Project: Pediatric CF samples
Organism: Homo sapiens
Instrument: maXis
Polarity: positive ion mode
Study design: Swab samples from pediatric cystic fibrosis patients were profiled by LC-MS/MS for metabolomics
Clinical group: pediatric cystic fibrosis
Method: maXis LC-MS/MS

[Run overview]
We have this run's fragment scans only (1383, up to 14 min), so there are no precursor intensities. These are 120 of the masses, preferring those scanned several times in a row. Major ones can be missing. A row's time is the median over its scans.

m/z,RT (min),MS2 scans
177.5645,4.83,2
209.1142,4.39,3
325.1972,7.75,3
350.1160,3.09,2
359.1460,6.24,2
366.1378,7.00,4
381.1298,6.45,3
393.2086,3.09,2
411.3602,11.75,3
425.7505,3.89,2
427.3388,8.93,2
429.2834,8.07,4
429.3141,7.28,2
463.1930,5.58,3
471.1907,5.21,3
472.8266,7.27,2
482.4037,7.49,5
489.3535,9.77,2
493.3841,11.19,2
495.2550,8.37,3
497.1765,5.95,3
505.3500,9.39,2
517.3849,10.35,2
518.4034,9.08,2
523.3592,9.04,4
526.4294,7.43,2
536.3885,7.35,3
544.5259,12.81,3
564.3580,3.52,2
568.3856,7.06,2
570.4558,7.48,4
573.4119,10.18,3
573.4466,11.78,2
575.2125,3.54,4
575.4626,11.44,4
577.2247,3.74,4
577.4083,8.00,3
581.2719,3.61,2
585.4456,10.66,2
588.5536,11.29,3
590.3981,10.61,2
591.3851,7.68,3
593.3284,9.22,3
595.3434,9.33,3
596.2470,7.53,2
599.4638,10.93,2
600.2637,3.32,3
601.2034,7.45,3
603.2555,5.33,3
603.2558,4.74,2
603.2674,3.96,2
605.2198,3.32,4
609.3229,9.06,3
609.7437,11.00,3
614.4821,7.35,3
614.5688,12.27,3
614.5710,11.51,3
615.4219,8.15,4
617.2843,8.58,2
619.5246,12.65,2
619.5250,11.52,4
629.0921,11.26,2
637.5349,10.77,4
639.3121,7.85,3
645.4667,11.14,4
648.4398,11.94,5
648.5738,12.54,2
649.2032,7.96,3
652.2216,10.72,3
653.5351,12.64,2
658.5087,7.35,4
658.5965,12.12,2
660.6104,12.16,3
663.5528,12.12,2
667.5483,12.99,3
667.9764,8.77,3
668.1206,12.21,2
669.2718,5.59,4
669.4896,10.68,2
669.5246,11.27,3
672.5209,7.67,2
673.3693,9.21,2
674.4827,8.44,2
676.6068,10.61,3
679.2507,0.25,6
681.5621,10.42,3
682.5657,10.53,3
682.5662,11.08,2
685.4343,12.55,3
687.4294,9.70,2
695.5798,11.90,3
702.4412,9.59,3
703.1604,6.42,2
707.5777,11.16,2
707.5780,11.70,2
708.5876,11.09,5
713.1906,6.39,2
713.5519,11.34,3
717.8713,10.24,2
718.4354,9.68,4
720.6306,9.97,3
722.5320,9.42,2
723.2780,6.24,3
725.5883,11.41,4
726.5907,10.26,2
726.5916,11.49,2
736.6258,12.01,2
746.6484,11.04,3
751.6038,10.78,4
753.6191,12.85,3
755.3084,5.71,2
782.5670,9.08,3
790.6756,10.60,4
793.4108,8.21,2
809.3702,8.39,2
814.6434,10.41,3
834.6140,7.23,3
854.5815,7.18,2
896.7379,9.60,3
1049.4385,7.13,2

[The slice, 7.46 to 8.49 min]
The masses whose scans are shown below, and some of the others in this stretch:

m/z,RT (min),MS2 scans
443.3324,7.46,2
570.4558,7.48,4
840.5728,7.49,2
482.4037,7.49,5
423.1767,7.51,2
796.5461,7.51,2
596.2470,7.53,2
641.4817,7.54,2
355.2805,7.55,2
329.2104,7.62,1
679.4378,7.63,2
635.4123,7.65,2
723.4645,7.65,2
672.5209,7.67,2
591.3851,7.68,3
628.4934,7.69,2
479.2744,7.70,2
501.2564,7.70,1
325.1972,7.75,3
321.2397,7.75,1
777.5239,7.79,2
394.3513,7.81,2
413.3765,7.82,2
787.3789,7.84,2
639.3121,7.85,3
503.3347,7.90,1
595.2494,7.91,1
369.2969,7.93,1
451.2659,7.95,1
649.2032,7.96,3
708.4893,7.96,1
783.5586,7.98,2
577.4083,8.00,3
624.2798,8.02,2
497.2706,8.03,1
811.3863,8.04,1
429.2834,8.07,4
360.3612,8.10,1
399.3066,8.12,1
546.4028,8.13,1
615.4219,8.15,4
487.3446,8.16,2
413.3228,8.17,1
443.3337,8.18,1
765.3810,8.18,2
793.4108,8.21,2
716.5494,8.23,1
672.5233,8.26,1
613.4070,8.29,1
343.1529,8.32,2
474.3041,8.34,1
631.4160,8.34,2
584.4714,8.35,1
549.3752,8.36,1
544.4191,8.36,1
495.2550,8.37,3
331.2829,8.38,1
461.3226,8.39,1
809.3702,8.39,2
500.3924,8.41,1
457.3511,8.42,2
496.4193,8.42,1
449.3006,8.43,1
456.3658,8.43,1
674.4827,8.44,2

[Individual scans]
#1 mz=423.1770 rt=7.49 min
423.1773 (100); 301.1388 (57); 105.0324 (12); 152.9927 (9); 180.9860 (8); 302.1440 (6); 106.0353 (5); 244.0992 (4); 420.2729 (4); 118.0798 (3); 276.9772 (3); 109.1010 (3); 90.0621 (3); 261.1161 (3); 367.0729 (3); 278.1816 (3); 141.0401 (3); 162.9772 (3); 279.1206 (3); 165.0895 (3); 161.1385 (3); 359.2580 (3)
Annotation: The ion is C23H28NaO6+. Estimated probability 0.91.
Peak formulas, by exact mass:
m/z 105.0324 C7H5O+
m/z 109.1010 C8H13+
m/z 301.1388 C16H22NaO4+
m/z 423.1773 precursor

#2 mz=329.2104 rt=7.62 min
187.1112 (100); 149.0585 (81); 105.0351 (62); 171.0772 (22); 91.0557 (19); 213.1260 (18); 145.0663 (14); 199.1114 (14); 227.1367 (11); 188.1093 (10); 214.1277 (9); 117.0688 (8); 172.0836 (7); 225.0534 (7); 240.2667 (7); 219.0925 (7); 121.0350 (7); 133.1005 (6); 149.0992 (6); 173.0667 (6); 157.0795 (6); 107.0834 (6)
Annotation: Likely formula C21H28O3 ([M+H]+, ion C21H29O3+). Estimated probability 0.91. Likely class: Prenol lipids.
Candidates for C21H28O3 [M+H]+, with the chance of each:
methyl 7-oxodehydroabietate, COC(=O)C1(C)CCCC2(C)c3ccc(C(C)C)cc3C(=O)CC12, p=44%
COC(=O)C1(C)CCCC2(C)c3cc(O)c(C(C)C)cc3C=CC12, p=7%
other, p=49%
Peak formulas, by exact mass:
m/z 117.0688 C9H9+
m/z 133.1005 C10H13+
m/z 149.0585 C9H9O2+
m/z 187.1112 C13H15O+
m/z 199.1114 C14H15O+
m/z 213.1260 C15H17O+

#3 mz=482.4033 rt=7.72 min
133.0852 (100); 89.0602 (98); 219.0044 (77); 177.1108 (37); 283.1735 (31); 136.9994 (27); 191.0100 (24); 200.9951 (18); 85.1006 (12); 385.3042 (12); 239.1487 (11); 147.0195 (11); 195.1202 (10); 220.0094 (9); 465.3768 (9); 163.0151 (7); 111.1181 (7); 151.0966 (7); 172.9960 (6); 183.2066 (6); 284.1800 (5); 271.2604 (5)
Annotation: Likely formula C25H52O7 ([M+NH4]+, ion C25H56NO7+). Estimated probability 0.94. Likely class: Organooxygen compounds.
Candidates for C25H52O7 [M+NH4]+, with the chance of each:
CCCCCCCCCCCCCOCCOCCOCCOCCOCCOCCO, p=21%
CC(C)CCCCCCCCCCOCCOCCOCCOCCOCCOCCO, p=7%
other, p=72%
Peak formulas, by exact mass:
m/z 85.1006 C6H13+
m/z 151.0966 C6H15O4+
m/z 239.1487 C10H23O6+
m/z 283.1735 C12H27O7+
m/z 465.3768 C25H53O7+ loss of NH3

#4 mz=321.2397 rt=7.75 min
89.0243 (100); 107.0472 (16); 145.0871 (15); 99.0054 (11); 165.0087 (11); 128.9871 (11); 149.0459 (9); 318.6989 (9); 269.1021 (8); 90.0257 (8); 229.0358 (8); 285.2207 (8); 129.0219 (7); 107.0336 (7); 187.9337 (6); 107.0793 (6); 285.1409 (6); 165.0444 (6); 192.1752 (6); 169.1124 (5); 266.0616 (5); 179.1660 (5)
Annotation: Best ion formula, uncertain: C18H34NaO3+. This ion alone may not settle the call.

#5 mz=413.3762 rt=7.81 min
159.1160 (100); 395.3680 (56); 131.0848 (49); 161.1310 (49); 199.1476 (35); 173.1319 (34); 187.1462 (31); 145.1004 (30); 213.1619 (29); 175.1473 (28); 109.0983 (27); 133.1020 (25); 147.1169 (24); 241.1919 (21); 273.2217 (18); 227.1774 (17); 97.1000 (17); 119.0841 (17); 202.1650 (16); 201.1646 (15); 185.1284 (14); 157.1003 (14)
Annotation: The ion is C29H49O+. Estimated probability 0.99.
Peak formulas, by exact mass:
m/z 97.1000 C7H13+
m/z 131.0848 C10H11+
m/z 145.1004 C11H13+
m/z 147.1169 C11H15+
m/z 157.1003 C12H13+
m/z 159.1160 C12H15+
m/z 173.1319 C13H17+
m/z 175.1473 C13H19+
m/z 199.1476 C15H19+
m/z 273.2217 C19H29O+
m/z 395.3680 C29H47+ loss of H2O

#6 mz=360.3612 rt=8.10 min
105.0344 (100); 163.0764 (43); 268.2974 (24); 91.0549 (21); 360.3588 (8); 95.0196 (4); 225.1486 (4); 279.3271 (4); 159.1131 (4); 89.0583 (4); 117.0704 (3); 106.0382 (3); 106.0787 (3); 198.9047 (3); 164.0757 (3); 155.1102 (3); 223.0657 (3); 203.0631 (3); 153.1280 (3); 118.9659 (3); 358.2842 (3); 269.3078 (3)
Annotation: The ion is C25H46N+. This scan alone may not settle the call. Some main peaks are unassigned, so the spectrum may be mixed.

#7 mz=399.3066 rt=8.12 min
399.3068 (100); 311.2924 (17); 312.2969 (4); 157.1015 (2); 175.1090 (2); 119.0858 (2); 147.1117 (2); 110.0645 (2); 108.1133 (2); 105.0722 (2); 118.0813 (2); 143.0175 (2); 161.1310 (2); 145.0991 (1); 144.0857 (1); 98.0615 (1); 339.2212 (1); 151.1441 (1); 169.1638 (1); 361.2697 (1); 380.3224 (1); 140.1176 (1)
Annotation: By mass alone: 157.1015 C12H13+, 147.1117 C6H15N2O2+, 140.1176 C7H14N3+, 119.0858 C9H11+. No confident formula. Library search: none.

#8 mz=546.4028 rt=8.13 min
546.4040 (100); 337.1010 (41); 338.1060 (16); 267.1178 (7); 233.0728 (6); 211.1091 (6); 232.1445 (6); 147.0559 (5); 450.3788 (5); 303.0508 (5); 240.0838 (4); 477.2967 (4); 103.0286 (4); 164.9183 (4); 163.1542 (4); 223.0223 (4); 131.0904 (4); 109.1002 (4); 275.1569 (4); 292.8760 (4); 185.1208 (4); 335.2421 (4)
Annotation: By mass alone: 163.1542 C6H19N4O+, 109.1002 C8H13+. No confident formula. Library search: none.

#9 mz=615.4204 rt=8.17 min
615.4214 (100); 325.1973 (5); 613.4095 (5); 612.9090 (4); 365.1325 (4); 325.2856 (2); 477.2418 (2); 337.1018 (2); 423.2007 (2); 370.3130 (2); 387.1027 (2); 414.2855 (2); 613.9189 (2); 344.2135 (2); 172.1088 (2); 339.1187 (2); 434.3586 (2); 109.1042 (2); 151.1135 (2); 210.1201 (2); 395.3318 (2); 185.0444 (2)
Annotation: Best ion formula, uncertain: C35H60NaO7+. This scan alone may not settle the call.

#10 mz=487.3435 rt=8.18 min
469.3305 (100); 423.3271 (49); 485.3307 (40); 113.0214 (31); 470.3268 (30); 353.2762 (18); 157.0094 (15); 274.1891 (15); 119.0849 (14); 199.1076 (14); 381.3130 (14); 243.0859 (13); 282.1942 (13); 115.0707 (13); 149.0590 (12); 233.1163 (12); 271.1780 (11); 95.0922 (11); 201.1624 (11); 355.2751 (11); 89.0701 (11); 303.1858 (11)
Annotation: Neutral losses: CH2O2 + H2O to 423.3271. By mass alone: 119.0849 C9H11+, 89.0701 C3H9N2O+. No confident formula. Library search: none.

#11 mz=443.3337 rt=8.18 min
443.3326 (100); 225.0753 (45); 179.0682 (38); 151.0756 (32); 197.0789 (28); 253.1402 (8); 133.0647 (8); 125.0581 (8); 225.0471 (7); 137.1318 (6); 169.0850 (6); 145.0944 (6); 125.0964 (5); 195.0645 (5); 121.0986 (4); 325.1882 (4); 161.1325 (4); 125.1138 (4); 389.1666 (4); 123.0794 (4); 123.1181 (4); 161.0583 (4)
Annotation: By mass alone: 161.1325 C12H17+, 151.0756 C9H11O2+, 137.1318 C10H17+, 125.0964 C8H13O+. No confident formula. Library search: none.

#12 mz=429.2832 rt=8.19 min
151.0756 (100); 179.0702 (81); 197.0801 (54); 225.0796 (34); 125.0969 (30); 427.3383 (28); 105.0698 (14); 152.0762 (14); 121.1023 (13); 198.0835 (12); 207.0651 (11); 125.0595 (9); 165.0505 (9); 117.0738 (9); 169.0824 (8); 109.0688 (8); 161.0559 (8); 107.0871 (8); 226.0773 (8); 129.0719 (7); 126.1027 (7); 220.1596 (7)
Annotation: Best ion formula, uncertain: C23H41O7+. This ion alone may not settle the call. Estimated probability 0.71.
Peak formulas, by exact mass:
m/z 105.0698 C8H9+
m/z 125.0595 C7H9O2+
m/z 151.0756 C9H11O2+
m/z 179.0702 C10H11O3+
m/z 197.0801 C10H13O4+
m/z 207.0651 C11H11O4+

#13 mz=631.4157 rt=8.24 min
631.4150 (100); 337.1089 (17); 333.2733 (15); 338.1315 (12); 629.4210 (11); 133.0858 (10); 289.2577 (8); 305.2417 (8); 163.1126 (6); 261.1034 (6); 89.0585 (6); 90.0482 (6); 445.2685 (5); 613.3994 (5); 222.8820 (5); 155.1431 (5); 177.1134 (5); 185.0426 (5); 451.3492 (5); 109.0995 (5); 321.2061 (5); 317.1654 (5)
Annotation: Best ion formula, uncertain: C35H60NaO8+. This ion alone may not settle the call.

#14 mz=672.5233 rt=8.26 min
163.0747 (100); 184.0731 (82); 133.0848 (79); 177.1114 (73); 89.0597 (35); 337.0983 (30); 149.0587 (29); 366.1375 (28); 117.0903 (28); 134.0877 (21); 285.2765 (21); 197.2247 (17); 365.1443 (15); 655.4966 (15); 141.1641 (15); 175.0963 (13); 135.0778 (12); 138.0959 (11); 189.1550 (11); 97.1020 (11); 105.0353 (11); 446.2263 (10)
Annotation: Neutral losses: NH3 to 655.4966. By mass alone: 141.1641 C10H21+, 89.0597 C4H9O2+. Commonly read as 89.0597 (polyethylene glycol unit), though other structures fit. No confident formula. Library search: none.

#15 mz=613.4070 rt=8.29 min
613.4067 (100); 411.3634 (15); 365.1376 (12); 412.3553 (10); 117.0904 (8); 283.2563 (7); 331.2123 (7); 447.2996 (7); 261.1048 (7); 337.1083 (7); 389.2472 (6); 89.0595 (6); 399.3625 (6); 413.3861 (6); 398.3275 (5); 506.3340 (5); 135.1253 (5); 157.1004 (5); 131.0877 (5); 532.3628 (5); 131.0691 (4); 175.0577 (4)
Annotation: Best ion formula, uncertain: C35H58NaO7+. This scan alone may not settle the call.

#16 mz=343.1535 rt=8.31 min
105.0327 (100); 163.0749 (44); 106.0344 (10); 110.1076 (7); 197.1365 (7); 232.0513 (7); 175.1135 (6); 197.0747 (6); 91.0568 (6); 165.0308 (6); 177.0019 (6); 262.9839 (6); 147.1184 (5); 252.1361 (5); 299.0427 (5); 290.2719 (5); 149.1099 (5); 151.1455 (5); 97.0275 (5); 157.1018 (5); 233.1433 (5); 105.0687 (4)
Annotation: [M+H]+ of C20H22O5; probably Di(propylene glycol) dibenzoate, CC(COCC(C)OC(=O)c1ccccc1)OC(=O)c1ccccc1 or a near isomer. Estimated probability 0.84. Likely class: Benzene and substituted derivatives.
Candidates for C20H22O5 [M+H]+, with the chance of each:
Di(propylene glycol) dibenzoate, CC(COCC(C)OC(=O)c1ccccc1)OC(=O)c1ccccc1, p=28%
2-(2-benzoyloxypropoxy)propyl benzoate, CC(COC(=O)c1ccccc1)OCC(C)OC(=O)c1ccccc1, p=15%
3-(3-benzoyloxypropoxy)propyl benzoate, O=C(OCCCOCCCOC(=O)c1ccccc1)c1ccccc1, p=11%
2-(1-benzoyloxypropan-2-yloxy)propyl benzoate, CC(COC(=O)c1ccccc1)OC(C)COC(=O)c1ccccc1, p=6%
other, p=40%
Peak formulas, by exact mass:
m/z 97.0275 C5H5O2+
m/z 105.0327 C7H5O+
m/z 105.0687 C8H9+
m/z 163.0749 C10H11O2+

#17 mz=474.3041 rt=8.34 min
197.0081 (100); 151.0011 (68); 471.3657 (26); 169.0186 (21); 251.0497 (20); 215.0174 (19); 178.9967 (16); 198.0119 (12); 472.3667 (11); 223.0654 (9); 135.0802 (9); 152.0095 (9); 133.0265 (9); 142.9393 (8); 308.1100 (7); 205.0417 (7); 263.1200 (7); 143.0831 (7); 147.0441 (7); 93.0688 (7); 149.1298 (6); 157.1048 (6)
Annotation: Best ion formula, uncertain: C24H44NO8+.

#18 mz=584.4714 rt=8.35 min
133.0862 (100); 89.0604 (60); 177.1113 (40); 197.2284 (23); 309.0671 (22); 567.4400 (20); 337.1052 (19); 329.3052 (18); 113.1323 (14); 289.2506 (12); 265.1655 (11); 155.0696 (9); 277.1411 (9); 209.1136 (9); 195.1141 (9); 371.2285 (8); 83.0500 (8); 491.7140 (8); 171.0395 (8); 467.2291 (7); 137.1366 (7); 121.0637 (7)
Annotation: Tentatively CCCCCCCCCCCCCCOCCOCCOCCOCCOCCOCCOCCOCCO or a related isomer (C30H62O9, [M+NH4]+). Estimated probability 0.68.
Peak formulas, by exact mass:
m/z 113.1323 C8H17+
m/z 121.0637 C8H9O+
m/z 133.0862 C6H13O3+
m/z 155.0696 C8H11O3+
m/z 177.1113 C8H17O4+
m/z 265.1655 C15H23NO3+•
m/z 289.2506 C20H33O+
m/z 371.2285 C16H35O9+

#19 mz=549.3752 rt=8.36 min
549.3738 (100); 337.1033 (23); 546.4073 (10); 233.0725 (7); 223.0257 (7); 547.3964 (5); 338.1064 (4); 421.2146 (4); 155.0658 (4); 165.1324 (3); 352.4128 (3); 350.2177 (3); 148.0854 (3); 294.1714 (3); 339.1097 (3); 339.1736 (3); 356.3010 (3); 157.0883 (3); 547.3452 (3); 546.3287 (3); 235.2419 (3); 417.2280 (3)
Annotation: Best ion formula, uncertain: C30H54NaO7+. This ion alone may not settle the call.

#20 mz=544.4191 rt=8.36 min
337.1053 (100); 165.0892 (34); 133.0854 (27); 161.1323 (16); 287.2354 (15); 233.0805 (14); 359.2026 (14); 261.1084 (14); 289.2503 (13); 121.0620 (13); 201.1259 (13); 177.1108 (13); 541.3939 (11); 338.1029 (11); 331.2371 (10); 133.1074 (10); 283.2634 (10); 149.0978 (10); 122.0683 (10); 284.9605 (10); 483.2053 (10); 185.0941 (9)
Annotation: Best ion formula, uncertain: C30H58NO7+. Some main peaks are unassigned, so the spectrum may be mixed.

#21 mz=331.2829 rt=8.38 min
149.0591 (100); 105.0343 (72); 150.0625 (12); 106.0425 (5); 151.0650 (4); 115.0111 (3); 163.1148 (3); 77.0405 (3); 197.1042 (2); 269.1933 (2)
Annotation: The ion is C19H39O4+. This scan alone may not settle the call.

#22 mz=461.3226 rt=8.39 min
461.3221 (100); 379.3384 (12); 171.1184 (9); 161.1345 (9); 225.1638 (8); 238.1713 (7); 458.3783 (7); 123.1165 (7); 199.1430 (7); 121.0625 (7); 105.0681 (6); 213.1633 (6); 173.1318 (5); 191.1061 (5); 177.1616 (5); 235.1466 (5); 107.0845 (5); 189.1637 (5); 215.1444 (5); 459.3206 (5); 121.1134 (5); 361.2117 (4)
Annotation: Best ion formula, uncertain: C28H45O5+. This scan alone may not settle the call.

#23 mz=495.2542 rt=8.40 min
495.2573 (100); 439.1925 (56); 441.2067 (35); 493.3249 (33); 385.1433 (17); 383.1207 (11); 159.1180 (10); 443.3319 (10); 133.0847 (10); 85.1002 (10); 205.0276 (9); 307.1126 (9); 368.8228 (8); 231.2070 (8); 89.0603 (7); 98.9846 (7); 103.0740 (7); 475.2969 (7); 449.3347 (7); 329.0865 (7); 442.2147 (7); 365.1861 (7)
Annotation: Best ion formula, uncertain: C24H40NaO9+. This ion alone may not settle the call.

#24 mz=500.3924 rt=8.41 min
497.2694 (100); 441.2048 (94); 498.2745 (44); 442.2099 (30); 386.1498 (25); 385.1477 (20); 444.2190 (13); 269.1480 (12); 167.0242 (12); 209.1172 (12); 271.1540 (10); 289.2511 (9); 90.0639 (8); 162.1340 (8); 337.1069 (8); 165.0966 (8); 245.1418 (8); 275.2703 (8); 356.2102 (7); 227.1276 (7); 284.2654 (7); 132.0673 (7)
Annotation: Best ion formula, uncertain: C28H54NO6+. This scan alone may not settle the call. Some main peaks are unassigned, so the spectrum may be mixed.

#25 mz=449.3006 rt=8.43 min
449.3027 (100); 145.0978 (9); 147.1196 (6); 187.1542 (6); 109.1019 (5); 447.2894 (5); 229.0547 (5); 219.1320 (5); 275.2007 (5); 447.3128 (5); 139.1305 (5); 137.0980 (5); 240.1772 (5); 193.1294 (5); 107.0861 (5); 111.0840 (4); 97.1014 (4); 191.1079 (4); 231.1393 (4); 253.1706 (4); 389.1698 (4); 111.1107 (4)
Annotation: Best ion formula, uncertain: C28H42NaO3+. This ion alone may not settle the call.

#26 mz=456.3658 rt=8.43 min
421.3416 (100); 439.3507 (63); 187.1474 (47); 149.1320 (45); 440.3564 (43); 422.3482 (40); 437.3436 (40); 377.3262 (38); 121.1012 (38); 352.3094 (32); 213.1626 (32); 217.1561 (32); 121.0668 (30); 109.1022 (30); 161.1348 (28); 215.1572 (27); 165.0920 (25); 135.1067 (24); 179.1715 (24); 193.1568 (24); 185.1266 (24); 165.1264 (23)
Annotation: By mass alone: 149.1320 C11H17+, 121.1012 C9H13+. No confident formula. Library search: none.

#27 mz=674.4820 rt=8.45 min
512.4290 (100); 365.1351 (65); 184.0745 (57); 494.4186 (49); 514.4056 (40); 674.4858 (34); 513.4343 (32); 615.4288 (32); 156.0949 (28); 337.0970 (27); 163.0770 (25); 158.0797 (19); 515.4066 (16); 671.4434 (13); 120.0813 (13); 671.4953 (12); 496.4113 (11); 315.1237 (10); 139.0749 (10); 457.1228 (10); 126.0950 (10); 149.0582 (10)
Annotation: Neutral losses: C6H10O5 to 512.4290, C6H12O6 to 494.4186. No confident formula. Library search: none.

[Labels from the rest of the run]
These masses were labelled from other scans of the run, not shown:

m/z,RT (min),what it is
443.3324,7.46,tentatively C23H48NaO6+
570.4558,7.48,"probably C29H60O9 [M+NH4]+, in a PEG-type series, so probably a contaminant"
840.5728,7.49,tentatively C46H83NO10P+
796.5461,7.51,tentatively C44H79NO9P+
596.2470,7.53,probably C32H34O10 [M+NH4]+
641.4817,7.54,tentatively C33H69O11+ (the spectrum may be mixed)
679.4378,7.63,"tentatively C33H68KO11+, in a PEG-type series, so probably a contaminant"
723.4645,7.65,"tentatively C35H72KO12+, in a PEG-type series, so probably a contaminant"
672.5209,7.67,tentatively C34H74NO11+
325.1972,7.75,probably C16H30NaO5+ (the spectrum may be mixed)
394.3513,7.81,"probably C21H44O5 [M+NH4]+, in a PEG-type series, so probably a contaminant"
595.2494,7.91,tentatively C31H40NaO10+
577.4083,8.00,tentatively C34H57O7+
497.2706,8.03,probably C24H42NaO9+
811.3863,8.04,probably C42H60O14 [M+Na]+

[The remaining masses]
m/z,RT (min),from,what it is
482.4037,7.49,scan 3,"probably C25H52O7 [M+NH4]+, in a PEG-type series, so probably a contaminant"
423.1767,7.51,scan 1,C23H28NaO6+
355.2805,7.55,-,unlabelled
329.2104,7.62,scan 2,probably C21H28O3 [M+H]+
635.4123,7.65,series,"probably an ethoxylated polymer, one of a series 44.026 Da apart in neutral mass"
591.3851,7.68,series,"probably an ethoxylated polymer, one of a series 44.026 Da apart in neutral mass"
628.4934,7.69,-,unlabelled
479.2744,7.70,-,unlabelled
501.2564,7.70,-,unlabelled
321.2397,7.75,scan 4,tentatively C18H34NaO3+
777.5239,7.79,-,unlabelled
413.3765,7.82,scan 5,C29H49O+
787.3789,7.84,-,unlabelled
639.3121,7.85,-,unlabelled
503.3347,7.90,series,"probably an ethoxylated polymer, one of a series 44.026 Da apart in neutral mass"
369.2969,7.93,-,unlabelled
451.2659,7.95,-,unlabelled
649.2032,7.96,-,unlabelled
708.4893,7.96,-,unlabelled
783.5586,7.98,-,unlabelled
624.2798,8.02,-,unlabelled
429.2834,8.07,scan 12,tentatively C23H41O7+
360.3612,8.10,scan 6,probably C25H46N+ (the spectrum may be mixed)
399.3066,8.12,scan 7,unlabelled
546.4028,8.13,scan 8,unlabelled
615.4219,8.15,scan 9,tentatively C35H60NaO7+
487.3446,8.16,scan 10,unlabelled
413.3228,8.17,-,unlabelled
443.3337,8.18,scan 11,unlabelled
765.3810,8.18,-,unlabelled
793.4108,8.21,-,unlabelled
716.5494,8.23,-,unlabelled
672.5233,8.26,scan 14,unlabelled
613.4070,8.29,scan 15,tentatively C35H58NaO7+
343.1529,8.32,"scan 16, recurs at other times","likely Di(propylene glycol) dibenzoate or an isomer, C20H22O5 [M+H]+, usually a lab contaminant (perhaps background, or a peak's tail)"
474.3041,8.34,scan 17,tentatively C24H44NO8+
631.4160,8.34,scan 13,tentatively C35H60NaO8+
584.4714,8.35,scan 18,"tentatively CCCCCCCCCCCCCCOCCOCCOCCOCCOCCOCCOCCOCCO or an isomer, C30H62O9 [M+NH4]+, usually a lab contaminant"
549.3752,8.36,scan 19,tentatively C30H54NaO7+
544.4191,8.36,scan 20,tentatively C30H58NO7+ (the spectrum may be mixed)
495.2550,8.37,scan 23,tentatively C24H40NaO9+
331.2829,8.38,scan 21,probably C19H39O4+
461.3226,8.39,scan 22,tentatively C28H45O5+
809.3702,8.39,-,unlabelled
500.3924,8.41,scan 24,tentatively C28H54NO6+ (the spectrum may be mixed)
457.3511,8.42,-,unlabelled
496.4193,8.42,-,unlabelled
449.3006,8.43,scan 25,tentatively C28H42NaO3+
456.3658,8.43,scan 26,unlabelled
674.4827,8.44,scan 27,unlabelled